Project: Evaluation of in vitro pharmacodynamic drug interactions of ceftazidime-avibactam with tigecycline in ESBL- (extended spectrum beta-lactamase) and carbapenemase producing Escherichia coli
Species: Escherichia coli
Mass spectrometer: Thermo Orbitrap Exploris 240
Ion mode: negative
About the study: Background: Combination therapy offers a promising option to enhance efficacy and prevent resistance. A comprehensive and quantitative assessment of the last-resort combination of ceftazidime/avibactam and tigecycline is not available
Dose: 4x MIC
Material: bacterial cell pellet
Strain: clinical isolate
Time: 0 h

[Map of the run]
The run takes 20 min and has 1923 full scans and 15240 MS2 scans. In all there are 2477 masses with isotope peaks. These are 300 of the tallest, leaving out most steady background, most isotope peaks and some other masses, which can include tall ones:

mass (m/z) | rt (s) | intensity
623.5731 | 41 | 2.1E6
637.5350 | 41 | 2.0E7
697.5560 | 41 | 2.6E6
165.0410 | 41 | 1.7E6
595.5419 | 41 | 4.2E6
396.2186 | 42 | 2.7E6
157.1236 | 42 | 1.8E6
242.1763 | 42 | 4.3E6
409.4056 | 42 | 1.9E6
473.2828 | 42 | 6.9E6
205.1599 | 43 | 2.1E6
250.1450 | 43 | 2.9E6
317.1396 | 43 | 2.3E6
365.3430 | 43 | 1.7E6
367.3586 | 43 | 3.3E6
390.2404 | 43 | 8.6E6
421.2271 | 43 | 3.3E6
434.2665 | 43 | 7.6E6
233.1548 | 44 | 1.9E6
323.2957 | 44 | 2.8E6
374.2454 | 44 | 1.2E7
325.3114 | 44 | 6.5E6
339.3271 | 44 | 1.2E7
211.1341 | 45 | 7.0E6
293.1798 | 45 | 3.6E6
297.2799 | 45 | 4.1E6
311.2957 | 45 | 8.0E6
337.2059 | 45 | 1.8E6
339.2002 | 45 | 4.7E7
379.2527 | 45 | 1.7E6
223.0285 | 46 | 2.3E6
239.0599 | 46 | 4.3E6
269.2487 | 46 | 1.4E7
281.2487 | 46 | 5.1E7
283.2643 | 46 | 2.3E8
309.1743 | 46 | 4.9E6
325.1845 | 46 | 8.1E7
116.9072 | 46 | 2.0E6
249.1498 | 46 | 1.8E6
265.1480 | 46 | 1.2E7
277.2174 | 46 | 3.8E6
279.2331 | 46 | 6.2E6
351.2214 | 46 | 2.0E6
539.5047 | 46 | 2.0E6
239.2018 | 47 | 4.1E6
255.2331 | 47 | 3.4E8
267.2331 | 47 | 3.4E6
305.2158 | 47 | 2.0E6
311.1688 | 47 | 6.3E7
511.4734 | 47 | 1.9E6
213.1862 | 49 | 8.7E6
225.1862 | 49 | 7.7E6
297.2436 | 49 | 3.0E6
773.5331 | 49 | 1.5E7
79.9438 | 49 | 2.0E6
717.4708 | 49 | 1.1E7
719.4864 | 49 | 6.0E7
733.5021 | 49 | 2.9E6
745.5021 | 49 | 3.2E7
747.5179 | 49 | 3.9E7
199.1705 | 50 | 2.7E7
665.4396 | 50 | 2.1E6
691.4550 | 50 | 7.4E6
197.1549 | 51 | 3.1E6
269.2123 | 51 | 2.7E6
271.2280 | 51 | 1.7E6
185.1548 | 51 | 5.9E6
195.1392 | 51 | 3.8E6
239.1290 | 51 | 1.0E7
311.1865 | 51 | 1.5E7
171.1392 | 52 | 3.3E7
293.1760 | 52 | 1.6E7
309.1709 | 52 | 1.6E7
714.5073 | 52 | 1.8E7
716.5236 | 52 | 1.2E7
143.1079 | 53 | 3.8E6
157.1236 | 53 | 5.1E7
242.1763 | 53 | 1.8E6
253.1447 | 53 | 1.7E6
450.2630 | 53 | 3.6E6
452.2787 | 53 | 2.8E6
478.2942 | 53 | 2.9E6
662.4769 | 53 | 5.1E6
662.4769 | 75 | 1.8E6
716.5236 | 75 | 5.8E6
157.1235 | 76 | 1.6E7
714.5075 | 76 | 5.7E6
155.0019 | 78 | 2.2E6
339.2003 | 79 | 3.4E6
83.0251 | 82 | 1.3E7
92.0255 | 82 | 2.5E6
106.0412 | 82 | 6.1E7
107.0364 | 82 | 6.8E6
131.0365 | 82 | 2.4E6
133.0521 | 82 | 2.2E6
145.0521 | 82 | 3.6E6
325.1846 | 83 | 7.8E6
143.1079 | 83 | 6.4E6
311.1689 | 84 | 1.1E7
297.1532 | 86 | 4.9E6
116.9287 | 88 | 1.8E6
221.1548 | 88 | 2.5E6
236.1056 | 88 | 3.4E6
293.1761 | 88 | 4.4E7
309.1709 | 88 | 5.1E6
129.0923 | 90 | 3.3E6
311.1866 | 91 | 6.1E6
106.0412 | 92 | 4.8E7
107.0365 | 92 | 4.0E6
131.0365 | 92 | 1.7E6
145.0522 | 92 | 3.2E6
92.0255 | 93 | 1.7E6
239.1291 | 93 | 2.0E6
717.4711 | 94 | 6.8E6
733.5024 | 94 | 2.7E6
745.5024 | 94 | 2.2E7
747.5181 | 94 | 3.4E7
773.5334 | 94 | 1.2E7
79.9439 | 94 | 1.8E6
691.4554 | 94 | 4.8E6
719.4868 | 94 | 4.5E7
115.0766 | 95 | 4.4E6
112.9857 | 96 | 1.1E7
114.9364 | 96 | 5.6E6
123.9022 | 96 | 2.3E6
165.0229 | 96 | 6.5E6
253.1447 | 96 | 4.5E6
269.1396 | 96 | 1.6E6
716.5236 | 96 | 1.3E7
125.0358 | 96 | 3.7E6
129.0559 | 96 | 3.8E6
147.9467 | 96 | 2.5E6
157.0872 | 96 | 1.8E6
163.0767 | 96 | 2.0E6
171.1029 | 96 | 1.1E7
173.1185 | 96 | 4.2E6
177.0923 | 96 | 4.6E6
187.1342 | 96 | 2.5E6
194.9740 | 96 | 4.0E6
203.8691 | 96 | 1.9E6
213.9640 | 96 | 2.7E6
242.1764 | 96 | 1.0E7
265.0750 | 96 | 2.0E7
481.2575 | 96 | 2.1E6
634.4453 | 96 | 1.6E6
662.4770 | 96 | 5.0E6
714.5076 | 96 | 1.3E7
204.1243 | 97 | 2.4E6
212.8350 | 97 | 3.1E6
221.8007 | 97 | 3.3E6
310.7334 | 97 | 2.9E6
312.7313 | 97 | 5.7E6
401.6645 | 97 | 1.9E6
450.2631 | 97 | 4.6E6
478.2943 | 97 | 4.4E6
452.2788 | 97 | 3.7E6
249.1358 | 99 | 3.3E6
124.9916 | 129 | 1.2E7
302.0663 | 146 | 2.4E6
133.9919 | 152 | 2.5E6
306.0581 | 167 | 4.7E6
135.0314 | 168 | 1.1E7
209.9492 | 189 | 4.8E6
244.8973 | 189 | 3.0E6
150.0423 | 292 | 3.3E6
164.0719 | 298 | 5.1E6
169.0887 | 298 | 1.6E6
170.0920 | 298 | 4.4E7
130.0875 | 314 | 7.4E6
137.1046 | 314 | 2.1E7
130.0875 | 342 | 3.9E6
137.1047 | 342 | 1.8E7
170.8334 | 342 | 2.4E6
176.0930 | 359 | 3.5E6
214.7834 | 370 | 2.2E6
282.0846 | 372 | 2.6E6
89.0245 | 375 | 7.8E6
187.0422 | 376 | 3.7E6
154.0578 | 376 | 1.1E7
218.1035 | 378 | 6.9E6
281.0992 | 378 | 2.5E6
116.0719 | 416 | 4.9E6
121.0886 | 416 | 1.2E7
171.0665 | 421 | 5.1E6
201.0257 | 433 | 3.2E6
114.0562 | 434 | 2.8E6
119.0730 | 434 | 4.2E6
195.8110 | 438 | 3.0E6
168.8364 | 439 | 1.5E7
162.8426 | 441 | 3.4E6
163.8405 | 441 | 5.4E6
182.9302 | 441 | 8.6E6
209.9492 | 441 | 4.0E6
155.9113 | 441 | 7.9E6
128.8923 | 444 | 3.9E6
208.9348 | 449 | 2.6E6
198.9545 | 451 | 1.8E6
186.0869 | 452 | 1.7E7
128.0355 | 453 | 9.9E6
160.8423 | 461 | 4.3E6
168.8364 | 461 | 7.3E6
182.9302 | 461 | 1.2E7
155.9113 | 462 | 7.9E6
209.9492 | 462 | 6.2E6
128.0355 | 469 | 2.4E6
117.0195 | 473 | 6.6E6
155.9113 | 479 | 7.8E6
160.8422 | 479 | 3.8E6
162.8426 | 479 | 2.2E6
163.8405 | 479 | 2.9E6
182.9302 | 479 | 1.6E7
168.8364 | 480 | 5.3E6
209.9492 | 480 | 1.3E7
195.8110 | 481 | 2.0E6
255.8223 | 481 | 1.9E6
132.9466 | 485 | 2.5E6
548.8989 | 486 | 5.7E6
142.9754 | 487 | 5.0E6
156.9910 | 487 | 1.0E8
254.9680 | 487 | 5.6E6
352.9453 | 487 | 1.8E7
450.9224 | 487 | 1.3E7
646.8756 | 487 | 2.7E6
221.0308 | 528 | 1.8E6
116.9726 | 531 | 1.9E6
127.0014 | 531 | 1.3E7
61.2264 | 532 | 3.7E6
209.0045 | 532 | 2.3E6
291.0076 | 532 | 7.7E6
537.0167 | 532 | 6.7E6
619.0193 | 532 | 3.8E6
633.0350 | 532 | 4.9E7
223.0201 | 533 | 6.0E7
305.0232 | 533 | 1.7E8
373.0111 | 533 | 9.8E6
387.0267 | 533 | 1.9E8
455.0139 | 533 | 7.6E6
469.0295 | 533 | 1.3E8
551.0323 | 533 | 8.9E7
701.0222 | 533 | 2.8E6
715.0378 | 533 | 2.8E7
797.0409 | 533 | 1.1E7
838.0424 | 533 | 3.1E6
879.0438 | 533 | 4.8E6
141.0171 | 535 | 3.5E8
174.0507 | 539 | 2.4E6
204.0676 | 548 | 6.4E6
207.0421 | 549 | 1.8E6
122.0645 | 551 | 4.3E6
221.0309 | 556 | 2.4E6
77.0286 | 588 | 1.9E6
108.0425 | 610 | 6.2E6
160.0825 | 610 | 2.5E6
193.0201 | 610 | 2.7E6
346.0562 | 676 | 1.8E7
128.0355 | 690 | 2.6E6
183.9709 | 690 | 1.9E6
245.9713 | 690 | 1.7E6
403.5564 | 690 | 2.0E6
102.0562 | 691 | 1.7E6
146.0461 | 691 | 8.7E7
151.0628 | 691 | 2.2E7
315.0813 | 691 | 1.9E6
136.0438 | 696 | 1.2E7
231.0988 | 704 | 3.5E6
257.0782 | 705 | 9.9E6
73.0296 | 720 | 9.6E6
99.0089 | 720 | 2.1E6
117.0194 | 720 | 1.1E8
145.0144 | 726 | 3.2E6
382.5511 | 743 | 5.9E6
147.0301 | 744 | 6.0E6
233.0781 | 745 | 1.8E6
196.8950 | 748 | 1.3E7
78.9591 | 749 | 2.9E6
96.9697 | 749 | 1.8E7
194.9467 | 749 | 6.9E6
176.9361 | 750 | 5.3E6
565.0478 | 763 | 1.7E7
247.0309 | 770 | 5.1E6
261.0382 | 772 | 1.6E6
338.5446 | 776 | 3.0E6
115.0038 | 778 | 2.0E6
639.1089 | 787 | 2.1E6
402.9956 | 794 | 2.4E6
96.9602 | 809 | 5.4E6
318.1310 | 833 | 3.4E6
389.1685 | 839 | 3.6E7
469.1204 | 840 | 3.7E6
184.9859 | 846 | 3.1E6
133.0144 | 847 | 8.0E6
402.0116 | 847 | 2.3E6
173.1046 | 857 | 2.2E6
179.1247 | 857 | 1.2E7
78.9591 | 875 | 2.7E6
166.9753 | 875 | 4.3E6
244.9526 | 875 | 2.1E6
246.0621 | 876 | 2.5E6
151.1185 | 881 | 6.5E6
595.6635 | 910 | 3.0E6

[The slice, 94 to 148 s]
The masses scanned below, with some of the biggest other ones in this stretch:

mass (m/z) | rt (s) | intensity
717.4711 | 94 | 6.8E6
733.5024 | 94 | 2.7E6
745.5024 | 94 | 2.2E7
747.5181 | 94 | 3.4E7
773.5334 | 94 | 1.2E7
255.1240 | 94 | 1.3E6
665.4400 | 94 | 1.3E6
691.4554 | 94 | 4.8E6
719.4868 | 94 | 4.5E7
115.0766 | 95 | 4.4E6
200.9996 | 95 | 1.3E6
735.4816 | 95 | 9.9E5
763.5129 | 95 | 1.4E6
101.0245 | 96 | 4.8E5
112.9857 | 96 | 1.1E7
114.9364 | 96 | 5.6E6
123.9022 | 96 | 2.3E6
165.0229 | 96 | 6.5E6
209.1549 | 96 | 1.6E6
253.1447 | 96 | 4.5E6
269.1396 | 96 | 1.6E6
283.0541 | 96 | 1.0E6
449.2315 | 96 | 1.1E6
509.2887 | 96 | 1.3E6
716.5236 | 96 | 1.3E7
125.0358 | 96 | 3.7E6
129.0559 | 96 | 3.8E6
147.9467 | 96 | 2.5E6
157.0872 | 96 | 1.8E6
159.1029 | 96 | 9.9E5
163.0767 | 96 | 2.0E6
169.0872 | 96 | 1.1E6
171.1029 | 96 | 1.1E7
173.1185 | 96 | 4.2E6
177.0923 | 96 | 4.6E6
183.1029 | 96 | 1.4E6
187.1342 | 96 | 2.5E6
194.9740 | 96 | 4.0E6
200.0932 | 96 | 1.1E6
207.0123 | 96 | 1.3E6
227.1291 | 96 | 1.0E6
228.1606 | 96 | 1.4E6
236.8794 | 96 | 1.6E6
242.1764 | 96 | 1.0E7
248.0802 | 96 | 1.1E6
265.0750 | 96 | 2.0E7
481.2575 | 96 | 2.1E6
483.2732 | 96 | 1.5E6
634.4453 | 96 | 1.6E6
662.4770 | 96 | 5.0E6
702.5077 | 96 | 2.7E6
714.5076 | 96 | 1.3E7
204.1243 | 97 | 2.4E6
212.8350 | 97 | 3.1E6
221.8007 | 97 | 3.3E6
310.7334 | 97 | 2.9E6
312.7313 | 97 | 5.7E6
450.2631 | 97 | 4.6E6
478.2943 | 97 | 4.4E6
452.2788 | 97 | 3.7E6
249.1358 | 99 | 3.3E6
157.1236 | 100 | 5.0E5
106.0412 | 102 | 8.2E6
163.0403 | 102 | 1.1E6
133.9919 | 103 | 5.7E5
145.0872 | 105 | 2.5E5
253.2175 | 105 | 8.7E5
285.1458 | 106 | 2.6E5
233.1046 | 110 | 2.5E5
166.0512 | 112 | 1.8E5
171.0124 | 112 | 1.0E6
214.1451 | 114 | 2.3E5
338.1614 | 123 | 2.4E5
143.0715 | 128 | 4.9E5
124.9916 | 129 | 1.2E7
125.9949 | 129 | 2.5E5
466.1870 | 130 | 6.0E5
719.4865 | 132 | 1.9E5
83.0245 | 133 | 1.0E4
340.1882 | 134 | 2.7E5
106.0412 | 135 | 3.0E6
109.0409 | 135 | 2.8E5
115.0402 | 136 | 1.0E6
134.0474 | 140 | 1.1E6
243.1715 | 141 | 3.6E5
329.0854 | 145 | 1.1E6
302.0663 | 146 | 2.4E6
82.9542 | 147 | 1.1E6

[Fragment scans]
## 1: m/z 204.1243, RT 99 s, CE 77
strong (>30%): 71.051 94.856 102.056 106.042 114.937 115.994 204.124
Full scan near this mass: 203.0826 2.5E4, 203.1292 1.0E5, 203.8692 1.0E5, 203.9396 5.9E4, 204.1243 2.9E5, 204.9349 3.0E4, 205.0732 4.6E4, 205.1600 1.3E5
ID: [M-H]- of C9H19NO4; best candidate, uncertain: Dexpanthenol, CC(C)(CO)C(O)C(=O)NCCCO. Estimated probability 0.61.
Possible structures for C9H19NO4 [M-H]- (probability): Dexpanthenol, CC(C)(CO)C(O)C(=O)NCCCO (61%); other (39%)
Annotated peaks: 71.051 C4H7O-; 102.056 C4H8NO2-; 106.042 C7H6O-•; 204.124 C9H18NO4- (precursor)

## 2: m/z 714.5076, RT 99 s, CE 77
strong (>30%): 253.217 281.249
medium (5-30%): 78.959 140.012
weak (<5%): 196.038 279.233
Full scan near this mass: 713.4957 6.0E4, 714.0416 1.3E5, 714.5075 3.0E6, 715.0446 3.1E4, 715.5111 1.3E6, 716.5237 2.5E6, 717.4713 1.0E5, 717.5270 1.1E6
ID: phosphatidylethanolamine; PE 16:1_18:1; C39H74NO8P; [M-H]-.
Annotated peaks: 78.959 O3P-; 140.012 C2H7NO4P-; 196.038 C5H11NO5P-; 253.217 C16H29O2-; 281.249 C18H33O2-

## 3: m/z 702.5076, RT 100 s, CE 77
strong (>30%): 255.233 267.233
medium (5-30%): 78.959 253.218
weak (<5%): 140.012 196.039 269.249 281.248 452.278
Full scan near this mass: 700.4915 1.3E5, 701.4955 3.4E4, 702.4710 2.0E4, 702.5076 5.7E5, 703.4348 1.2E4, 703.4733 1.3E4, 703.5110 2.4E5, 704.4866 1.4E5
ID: PE 16:0_17:1, C38H74NO8P, [M-H]-; phosphatidylethanolamine by its class-specific fragments.
Annotated peaks: 78.959 O3P-; 140.012 C2H7NO4P-; 253.218 C16H29O2-; 255.233 C16H31O2-; 267.233 C17H31O2-

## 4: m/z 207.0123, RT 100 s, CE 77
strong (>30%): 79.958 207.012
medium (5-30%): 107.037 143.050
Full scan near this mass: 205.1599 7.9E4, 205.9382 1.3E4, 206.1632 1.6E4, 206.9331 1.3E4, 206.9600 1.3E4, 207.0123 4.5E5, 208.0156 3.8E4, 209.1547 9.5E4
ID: C10H7O3S-; most likely C10H8O3S as [M-H]-. No structure assigned. Estimated probability 0.98.
Annotated peaks: 143.050 C10H7O- loss of O2S; 207.012 C10H7O3S- (precursor)

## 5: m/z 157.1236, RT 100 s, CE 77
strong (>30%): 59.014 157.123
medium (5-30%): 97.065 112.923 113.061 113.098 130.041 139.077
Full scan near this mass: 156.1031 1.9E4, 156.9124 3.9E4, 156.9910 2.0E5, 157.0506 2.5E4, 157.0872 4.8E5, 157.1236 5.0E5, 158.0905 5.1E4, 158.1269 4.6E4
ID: C9H17O2-; most likely C9H18O2 as [M-H]-. No structure assigned. Estimated probability 0.94.
Possible structures for C9H18O2 [M-H]- (probability): 3,5,5-trimethyl-hexanoic acid, CC(CC(=O)O)CC(C)(C)C (33%); Heptyl acetate, CCCCCCCOC(C)=O (3%); other (64%)
Annotated peaks: 59.014 C2H3O2- loss of C7H14; 97.065 C6H9O- loss of C3H8O; 113.061 C6H9O2- loss of C3H8; 113.098 C7H13O- loss of C2H4O; 157.123 C9H17O2- (precursor)

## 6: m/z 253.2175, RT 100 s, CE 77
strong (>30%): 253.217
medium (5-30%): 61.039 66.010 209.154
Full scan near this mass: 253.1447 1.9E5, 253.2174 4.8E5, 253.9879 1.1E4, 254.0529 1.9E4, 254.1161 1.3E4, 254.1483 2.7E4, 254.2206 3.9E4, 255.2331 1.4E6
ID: Composition C16H29O2-; not identified further. May be an in-source fragment. Estimated probability 1.00.
Annotated peaks: 209.154 C13H21O2- loss of C3H8; 253.217 C16H29O2- (precursor)

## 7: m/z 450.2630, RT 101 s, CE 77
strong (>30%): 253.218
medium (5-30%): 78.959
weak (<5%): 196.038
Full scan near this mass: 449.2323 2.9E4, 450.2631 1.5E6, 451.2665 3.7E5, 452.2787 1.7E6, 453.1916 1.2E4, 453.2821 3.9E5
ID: Fragments are those of a lysophosphatidylethanolamine. Mass fits LPE 16:1, C21H42NO7P, as [M-H]-.
Annotated peaks: 78.959 O3P-; 253.218 C16H29O2-

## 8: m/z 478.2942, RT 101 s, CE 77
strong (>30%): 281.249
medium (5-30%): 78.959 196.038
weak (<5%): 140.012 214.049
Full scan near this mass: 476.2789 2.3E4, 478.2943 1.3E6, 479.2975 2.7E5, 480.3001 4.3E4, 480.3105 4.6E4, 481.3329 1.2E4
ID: LPE 18:1, C23H46NO7P, [M-H]-; lysophosphatidylethanolamine by its class-specific fragments.
Annotated peaks: 78.959 O3P-; 196.038 C5H11NO5P-; 281.249 C18H33O2-

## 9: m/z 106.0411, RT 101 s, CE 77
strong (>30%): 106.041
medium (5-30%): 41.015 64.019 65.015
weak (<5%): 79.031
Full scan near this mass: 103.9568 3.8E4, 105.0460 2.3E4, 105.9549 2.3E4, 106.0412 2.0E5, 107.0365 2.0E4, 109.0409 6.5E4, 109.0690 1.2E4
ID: Composition C5H4N3-; not identified further. Estimated probability 1.00.
Annotated peaks: 64.019 C4H2N- loss of CH2N2; 65.015 C3HN2- loss of C2H3N; 106.041 C5H4N3- (precursor)

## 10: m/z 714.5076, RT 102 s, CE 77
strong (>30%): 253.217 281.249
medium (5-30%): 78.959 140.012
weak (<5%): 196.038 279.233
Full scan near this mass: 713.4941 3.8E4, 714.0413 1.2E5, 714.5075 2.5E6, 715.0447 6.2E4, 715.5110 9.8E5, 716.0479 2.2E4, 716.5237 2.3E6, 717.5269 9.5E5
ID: Lipid: PE 16:1_18:1 (C39H74NO8P, [M-H]-). Chain lengths come from the fragments; sn-positions and double-bond positions are open.
Annotated peaks: 78.959 O3P-; 140.012 C2H7NO4P-; 253.217 C16H29O2-; 279.233 C18H31O2-; 281.249 C18H33O2-

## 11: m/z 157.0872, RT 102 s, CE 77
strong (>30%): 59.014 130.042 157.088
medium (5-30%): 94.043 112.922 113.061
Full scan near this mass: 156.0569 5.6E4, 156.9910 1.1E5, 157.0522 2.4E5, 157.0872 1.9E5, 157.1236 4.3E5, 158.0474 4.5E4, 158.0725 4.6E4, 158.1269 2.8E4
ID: Composition C8H13O3-; not identified further. Estimated probability 0.99.
Annotated peaks: 59.014 C2H3O2- loss of C6H10O; 94.043 C6H6O-•; 113.061 C6H9O2- loss of C2H4O; 157.088 C8H13O3- (precursor)

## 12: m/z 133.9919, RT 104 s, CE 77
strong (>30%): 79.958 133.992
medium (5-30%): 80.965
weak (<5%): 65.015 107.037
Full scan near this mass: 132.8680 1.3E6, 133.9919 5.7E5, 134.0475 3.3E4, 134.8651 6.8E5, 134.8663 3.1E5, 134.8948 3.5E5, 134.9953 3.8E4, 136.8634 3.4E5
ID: C3H4NO3S-; most likely C3H5NO3S as [M-H]-. No structure assigned. Estimated probability 0.99.
Annotated peaks: 80.965 HO3S- loss of C3H3N; 133.992 C3H4NO3S- (precursor)

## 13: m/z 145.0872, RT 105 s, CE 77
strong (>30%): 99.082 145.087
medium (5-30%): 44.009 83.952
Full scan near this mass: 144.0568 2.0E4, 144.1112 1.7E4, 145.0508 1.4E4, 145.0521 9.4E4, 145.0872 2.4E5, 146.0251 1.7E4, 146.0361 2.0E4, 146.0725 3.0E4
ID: Composition C7H13O3-; not identified further. Estimated probability 0.99.
Annotated peaks: 99.082 C6H11O- loss of CH2O2; 145.087 C7H13O3- (precursor)

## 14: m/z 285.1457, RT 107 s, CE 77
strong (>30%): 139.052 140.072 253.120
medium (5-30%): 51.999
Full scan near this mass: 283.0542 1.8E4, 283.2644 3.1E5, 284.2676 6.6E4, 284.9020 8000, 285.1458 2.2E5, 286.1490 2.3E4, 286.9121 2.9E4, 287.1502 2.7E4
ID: Best ion formula, uncertain: C13H21N2O5-. Estimated probability 0.73.
Annotated peaks: 139.052 C6H7N2O2-; 140.072 C7H10NO2-; 253.120 C12H17N2O4- loss of CH4O

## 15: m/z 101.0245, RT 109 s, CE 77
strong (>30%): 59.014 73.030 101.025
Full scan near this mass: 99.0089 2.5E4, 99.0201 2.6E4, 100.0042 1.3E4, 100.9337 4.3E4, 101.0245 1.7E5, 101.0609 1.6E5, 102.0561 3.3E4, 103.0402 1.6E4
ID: C4H5O3-; most likely C4H6O3 as [M-H]-. No structure assigned. Estimated probability 0.99.
Annotated peaks: 59.014 C2H3O2- loss of C2H2O; 73.030 C3H5O2- loss of CO; 101.025 C4H5O3- (precursor)

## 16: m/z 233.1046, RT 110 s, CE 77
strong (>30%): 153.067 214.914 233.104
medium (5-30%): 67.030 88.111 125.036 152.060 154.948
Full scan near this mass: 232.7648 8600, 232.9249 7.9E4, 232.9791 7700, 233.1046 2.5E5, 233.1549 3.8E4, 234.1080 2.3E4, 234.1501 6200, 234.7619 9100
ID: Composition C11H13N4O2-; not identified further. Estimated probability 1.00. Likely class: Carboxylic acids and derivatives.
Annotated peaks: 67.030 C3H3N2-; 125.036 C5H5N2O2-; 152.060 C7H8N2O2-•; 153.067 C7H9N2O2- loss of C4H4N2; 233.104 C11H13N4O2- (precursor)

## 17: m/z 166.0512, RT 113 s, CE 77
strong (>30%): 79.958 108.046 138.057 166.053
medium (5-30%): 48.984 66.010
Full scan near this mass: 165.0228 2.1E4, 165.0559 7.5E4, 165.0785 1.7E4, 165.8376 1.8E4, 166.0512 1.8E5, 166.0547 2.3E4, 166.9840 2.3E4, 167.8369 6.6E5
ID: Losses from the precursor: CO to 138.057.

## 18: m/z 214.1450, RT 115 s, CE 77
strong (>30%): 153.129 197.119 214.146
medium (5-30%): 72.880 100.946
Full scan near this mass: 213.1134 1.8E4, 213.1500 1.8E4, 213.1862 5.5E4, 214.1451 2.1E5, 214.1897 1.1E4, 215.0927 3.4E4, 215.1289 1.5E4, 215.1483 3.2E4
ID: Composition C11H20NO3-; not identified further. Estimated probability 0.98. Likely class: Carboxylic acids and derivatives.
Annotated peaks: 153.129 C10H17O- loss of CH3NO2; 197.119 C11H17O3- loss of NH3; 214.146 C11H20NO3- (precursor)

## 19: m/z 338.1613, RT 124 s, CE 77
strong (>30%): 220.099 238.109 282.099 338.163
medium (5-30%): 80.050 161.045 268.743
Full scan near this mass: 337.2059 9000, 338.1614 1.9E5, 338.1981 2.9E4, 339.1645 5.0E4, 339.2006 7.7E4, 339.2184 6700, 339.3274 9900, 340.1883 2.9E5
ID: Best ion formula, uncertain: C17H24NO6-. Estimated probability 0.74.
Possible structures for C17H25NO6 [M-H]- (probability): CCOC(=O)c1c(CCCC(=O)O)[nH]c(C(=O)OC(C)(C)C)c1C (20%); CCOC(=O)Cc1[nH]c(C(=O)OC(C)(C)C)c(C)c1C(=O)OCC (14%); CCCOC(=O)c1[nH]c(COC(C)=O)c(C(=O)OC(C)(C)C)c1C (5%); other (61%)
Annotated peaks: 80.050 C5H6N-; 238.109 C12H16NO4-; 282.099 C13H16NO6- loss of C4H8; 338.163 C17H24NO6- (precursor)

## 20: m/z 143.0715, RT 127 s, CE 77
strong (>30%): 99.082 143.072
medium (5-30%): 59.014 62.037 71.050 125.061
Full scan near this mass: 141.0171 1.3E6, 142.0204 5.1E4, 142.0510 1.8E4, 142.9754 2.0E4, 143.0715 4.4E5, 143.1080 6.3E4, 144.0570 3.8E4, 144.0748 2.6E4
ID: C7H11O3-; most likely C7H12O3 as [M-H]-. No structure assigned. Estimated probability 0.99.
Possible structures for C7H12O3 [M-H]- (probability): 7-oxoheptanoic acid, O=CCCCCCC(=O)O (5%); 5-Acetylvaleric Acid, CC(=O)CCCCC(=O)O (4%); 3-formylhexanoic acid, CCCC(C=O)CC(=O)O (3%); other (88%)
Annotated peaks: 59.014 C2H3O2- loss of C5H8O; 71.050 C4H7O- loss of C3H4O2; 99.082 C6H11O- loss of CO2; 125.061 C7H9O2- loss of H2O; 143.072 C7H11O3- (precursor)

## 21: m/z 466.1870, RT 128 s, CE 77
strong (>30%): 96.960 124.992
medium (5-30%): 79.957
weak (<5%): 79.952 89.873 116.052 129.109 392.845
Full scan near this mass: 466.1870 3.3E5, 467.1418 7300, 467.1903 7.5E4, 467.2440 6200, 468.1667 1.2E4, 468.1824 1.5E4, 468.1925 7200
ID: Formula candidates: C18H32N3O9S- 0.42.

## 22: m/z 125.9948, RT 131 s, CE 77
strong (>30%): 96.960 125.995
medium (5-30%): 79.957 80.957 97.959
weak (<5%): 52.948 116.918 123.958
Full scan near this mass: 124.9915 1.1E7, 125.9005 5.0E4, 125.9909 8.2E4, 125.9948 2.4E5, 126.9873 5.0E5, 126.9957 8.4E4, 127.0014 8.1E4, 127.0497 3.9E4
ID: Likely Ethyl sulfate, CCOS(=O)(=O)O (C2H6O4S, [M-H]-). The selected precursor is its M+1 isotope peak. Estimated probability 0.74.

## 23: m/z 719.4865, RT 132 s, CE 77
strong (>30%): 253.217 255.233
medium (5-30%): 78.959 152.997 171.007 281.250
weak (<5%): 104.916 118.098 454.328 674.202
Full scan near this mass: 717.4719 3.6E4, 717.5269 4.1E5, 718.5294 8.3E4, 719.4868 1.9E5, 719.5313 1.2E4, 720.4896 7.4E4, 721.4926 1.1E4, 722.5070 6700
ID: PG 16:0_16:1, C38H73O10P, [M-H]-; phosphatidylglycerol (or its isomer BMP) by its class-specific fragments.
Annotated peaks: 78.959 O3P-; 152.997 C3H6O5P-; 171.007 C3H8O6P-; 253.217 C16H29O2-; 255.233 C16H31O2-

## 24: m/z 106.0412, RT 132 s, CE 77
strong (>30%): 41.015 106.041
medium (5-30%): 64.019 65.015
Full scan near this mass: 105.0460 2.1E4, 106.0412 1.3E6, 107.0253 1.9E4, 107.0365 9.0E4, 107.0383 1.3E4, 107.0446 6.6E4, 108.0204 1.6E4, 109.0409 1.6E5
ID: C5H4N3-; most likely C5H5N3 as [M-H]-. No structure assigned. Estimated probability 0.90.
Possible structures for C5H5N3 [M-H]- (probability): 5-ethynyl-1H-imidazol-2-amine, C#Cc1cnc(N)[nH]1 (11%); CC(CC#N)=NC#N (in silico) (4%); other (85%)
Annotated peaks: 64.019 C4H2N- loss of CH2N2; 65.015 C3HN2- loss of C2H3N; 106.041 C5H4N3- (precursor)

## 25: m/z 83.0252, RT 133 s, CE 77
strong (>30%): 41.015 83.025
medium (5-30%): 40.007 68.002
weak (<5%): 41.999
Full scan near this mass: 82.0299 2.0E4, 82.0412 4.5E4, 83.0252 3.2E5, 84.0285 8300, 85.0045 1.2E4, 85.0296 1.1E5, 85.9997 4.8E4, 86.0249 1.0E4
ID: C3H3N2O-; most likely C3H4N2O as [M-H]-. No structure assigned. Estimated probability 0.99.
Possible structures for C3H4N2O [M-H]- (probability): N-cyanoacetamide, CC(=O)NC#N (43%); other (57%)
Annotated peaks: 41.999 CNO- loss of C2H3N; 68.002 C2N2O-•; 83.025 C3H3N2O- (precursor)

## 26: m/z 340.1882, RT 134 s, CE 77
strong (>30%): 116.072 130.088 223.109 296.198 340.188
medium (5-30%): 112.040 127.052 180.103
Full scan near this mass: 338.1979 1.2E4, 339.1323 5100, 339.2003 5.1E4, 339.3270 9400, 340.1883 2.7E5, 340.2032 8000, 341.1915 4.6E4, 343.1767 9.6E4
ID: Composition C16H26N3O5-; not identified further. Estimated probability 0.99.
Annotated peaks: 112.040 C5H6NO2-; 116.072 C5H10NO2-; 127.052 C5H7N2O2-; 130.088 C6H12NO2-; 180.103 C10H14NO2-; 223.109 C11H15N2O3-; 296.198 C15H26N3O3- loss of CO2; 340.188 C16H26N3O5- (precursor)

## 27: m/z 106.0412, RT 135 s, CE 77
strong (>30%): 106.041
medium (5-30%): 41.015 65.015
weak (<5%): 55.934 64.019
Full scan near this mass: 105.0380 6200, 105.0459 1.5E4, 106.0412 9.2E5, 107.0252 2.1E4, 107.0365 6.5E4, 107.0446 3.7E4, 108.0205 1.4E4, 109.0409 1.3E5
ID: Composition C5H4N3-; not identified further. May be an in-source fragment. Estimated probability 1.00.
Annotated peaks: 64.019 C4H2N- loss of CH2N2; 65.015 C3HN2- loss of C2H3N; 106.041 C5H4N3- (precursor)

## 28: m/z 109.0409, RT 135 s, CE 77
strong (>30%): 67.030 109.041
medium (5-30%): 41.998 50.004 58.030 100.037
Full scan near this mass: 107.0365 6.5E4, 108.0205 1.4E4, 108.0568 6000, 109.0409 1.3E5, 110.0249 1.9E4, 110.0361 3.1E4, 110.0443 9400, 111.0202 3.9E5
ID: C5H5N2O-; most likely C5H6N2O as [M-H]-. No structure assigned. Estimated probability 0.97.
Possible structures for C5H6N2O [M-H]- (probability): N-[(Z)-2-cyanoethenyl]acetamide, CC(=O)NC=CC#N (35%); N-(1-cyanoethenyl)acetamide, C=C(C#N)NC(C)=O (12%); 1-Acetylimidazole, CC(=O)n1ccnc1 (4%); other (49%)
Annotated peaks: 41.998 CNO- loss of C4H5N; 50.004 C3N- loss of C2H5NO; 67.030 C3H3N2- loss of C2H2O; 109.041 C5H5N2O- (precursor)

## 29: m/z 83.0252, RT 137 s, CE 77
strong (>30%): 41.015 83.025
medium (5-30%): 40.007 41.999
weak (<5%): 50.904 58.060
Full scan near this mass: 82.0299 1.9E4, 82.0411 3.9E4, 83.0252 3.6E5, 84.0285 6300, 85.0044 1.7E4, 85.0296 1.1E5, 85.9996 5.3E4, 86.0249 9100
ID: C3H3N2O-; most likely C3H4N2O as [M-H]-. No structure assigned. Estimated probability 0.97.
Possible structures for C3H4N2O [M-H]- (probability): N-cyanoacetamide, CC(=O)NC#N (20%); other (80%)
Annotated peaks: 41.999 CNO- loss of C2H3N; 83.025 C3H3N2O- (precursor)

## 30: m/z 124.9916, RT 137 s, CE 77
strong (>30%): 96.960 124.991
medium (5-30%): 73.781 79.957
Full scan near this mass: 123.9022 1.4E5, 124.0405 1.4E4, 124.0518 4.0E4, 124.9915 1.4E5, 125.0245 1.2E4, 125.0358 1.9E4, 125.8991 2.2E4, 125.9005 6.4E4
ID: Likely Ethyl sulfate, CCOS(=O)(=O)O (C2H6O4S, [M-H]-). Estimated probability 0.80. Likely class: Organic sulfuric acids and derivatives.
Possible structures for C2H6O4S [M-H]- (probability): Ethyl sulfate, CCOS(=O)(=O)O (80%); other (20%)
Annotated peaks: 96.960 HO4S- hydrogen sulfate; 124.991 C2H5O4S- (precursor)

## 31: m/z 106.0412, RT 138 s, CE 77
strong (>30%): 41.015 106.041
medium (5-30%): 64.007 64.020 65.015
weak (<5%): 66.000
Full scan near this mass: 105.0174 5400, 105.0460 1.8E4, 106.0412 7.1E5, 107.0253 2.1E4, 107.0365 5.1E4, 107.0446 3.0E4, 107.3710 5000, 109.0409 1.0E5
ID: Composition C5H4N3-; not identified further. May be an in-source fragment. Estimated probability 1.00.
Annotated peaks: 64.020 C4H2N- loss of CH2N2; 65.015 C3HN2- loss of C2H3N; 106.041 C5H4N3- (precursor)

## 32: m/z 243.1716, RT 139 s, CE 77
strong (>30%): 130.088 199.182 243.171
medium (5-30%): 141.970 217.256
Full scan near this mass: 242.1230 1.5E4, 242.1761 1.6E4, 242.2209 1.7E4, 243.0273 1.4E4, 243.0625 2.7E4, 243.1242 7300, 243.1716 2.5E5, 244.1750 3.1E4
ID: C12H23N2O3-; most likely C12H24N2O3 as [M-H]-. No structure assigned. Estimated probability 0.91.
Possible structures for C12H24N2O3 [M-H]- (probability): H-Leu-Ile-OH, CCC(C)C(NC(=O)C(N)CC(C)C)C(=O)O (30%); Leucylleucine, CC(C)CC(N)C(=O)NC(CC(C)C)C(=O)O (9%); H-Ile-Leu-OH, CCC(C)C(N)C(=O)NC(CC(C)C)C(=O)O (4%); CCC(C)C(NC(=O)CNCC(C)C)C(=O)O (in silico) (3%); other (54%)
Annotated peaks: 130.088 C6H12NO2-; 199.182 C11H23N2O- loss of CO2; 243.171 C12H23N2O3- (precursor)

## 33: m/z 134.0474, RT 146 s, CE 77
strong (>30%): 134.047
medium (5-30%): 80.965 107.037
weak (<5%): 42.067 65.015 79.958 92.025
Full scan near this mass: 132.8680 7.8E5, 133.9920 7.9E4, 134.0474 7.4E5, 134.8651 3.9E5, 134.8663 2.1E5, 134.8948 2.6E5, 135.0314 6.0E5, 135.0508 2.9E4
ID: Composition C5H4N5-; not identified further. May be an in-source fragment. Estimated probability 1.00.
Annotated peaks: 65.015 C3HN2- loss of C2H3N3; 92.025 C4H2N3- loss of CH2N2; 107.037 C4H3N4- loss of HCN; 134.047 C5H4N5- (precursor)

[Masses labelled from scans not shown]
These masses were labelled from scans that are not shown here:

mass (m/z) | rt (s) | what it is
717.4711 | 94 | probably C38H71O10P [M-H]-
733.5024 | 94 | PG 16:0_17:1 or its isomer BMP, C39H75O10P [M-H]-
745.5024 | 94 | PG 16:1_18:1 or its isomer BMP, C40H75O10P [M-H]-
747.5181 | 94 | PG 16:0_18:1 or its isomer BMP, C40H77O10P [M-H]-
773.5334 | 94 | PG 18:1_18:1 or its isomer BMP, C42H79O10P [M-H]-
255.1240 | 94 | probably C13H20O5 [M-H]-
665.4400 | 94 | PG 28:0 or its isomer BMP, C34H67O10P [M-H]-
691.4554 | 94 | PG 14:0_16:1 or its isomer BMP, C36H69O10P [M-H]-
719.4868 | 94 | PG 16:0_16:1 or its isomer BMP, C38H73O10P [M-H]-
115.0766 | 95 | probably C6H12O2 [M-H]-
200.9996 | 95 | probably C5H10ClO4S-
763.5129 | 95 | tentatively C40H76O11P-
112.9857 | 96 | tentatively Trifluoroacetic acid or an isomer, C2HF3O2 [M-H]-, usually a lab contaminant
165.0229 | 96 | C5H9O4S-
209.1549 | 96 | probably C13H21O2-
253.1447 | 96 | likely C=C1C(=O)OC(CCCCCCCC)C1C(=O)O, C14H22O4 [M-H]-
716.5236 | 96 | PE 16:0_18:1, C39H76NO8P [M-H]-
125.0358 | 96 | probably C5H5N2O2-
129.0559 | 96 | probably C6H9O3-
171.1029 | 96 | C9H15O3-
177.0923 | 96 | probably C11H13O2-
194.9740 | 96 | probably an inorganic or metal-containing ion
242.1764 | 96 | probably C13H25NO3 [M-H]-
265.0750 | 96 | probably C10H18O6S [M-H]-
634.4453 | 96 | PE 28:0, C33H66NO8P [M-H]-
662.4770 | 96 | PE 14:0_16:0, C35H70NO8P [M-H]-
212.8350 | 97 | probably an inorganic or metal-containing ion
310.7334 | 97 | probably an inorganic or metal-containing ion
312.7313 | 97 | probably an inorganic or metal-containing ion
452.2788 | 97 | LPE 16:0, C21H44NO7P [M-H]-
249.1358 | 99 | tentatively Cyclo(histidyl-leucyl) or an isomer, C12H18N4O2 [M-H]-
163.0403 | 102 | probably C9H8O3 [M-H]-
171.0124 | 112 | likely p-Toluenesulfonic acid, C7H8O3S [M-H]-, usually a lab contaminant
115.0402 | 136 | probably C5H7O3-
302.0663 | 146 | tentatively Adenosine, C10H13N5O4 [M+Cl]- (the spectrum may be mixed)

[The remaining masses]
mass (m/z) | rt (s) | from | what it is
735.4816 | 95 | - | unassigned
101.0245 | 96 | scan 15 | probably C4H6O3 [M-H]-
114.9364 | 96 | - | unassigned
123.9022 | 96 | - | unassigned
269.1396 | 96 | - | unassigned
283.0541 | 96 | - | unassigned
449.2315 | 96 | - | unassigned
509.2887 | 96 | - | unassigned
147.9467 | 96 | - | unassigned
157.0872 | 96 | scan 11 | C8H13O3-
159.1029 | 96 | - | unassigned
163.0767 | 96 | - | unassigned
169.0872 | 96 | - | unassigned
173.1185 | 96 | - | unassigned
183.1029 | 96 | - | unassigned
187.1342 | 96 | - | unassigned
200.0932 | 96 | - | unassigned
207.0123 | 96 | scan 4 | probably C10H8O3S [M-H]-
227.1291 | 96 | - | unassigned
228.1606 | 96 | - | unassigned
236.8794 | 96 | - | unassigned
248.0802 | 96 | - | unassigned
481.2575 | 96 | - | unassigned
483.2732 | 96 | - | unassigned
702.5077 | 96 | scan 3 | PE 16:0_17:1, C38H74NO8P [M-H]-
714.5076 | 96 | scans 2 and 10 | PE 16:1_18:1, C39H74NO8P [M-H]-
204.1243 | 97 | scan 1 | tentatively Dexpanthenol, C9H19NO4 [M-H]-
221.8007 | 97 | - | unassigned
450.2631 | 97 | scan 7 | LPE 16:1, C21H42NO7P [M-H]-
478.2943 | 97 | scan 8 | LPE 18:1, C23H46NO7P [M-H]-
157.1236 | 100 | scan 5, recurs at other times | probably C9H18O2 [M-H]- (perhaps background, or a peak's tail)
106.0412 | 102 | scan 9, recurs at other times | C5H4N3- (perhaps background, or a peak's tail)
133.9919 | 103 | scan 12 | probably C3H5NO3S [M-H]-
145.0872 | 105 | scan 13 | C7H13O3-
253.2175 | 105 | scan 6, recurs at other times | C16H29O2- (perhaps background, or a peak's tail)
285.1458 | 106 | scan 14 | tentatively C13H21N2O5-
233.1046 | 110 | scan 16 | C11H13N4O2-
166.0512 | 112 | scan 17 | unassigned
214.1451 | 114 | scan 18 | C11H20NO3-
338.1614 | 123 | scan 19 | tentatively C17H24NO6-
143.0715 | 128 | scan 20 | probably C7H12O3 [M-H]-
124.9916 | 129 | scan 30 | likely Ethyl sulfate, C2H6O4S [M-H]-
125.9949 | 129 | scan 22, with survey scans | probably an isotope peak of 124.9916
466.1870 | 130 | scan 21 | unassigned
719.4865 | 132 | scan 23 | PG 16:0_16:1 or its isomer BMP, C38H73O10P [M-H]-
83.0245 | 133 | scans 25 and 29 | probably C3H4N2O [M-H]-
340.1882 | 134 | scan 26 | C16H26N3O5-
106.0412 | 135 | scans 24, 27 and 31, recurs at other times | probably C5H5N3 [M-H]- (perhaps background, or a peak's tail)
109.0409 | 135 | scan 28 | probably C5H6N2O [M-H]-
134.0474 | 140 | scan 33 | C5H4N5-
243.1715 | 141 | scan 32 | probably C12H24N2O3 [M-H]-
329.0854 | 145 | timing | probably [M+NO3]- of the molecule that gives 302.0663 (tentatively Adenosine)
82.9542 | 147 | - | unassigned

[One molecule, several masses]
- At 146 s, 2 masses probably come from one molecule, tentatively Adenosine (C10H13N5O4): 302.0663 [M+Cl]- and 329.0854 [M+NO3]-.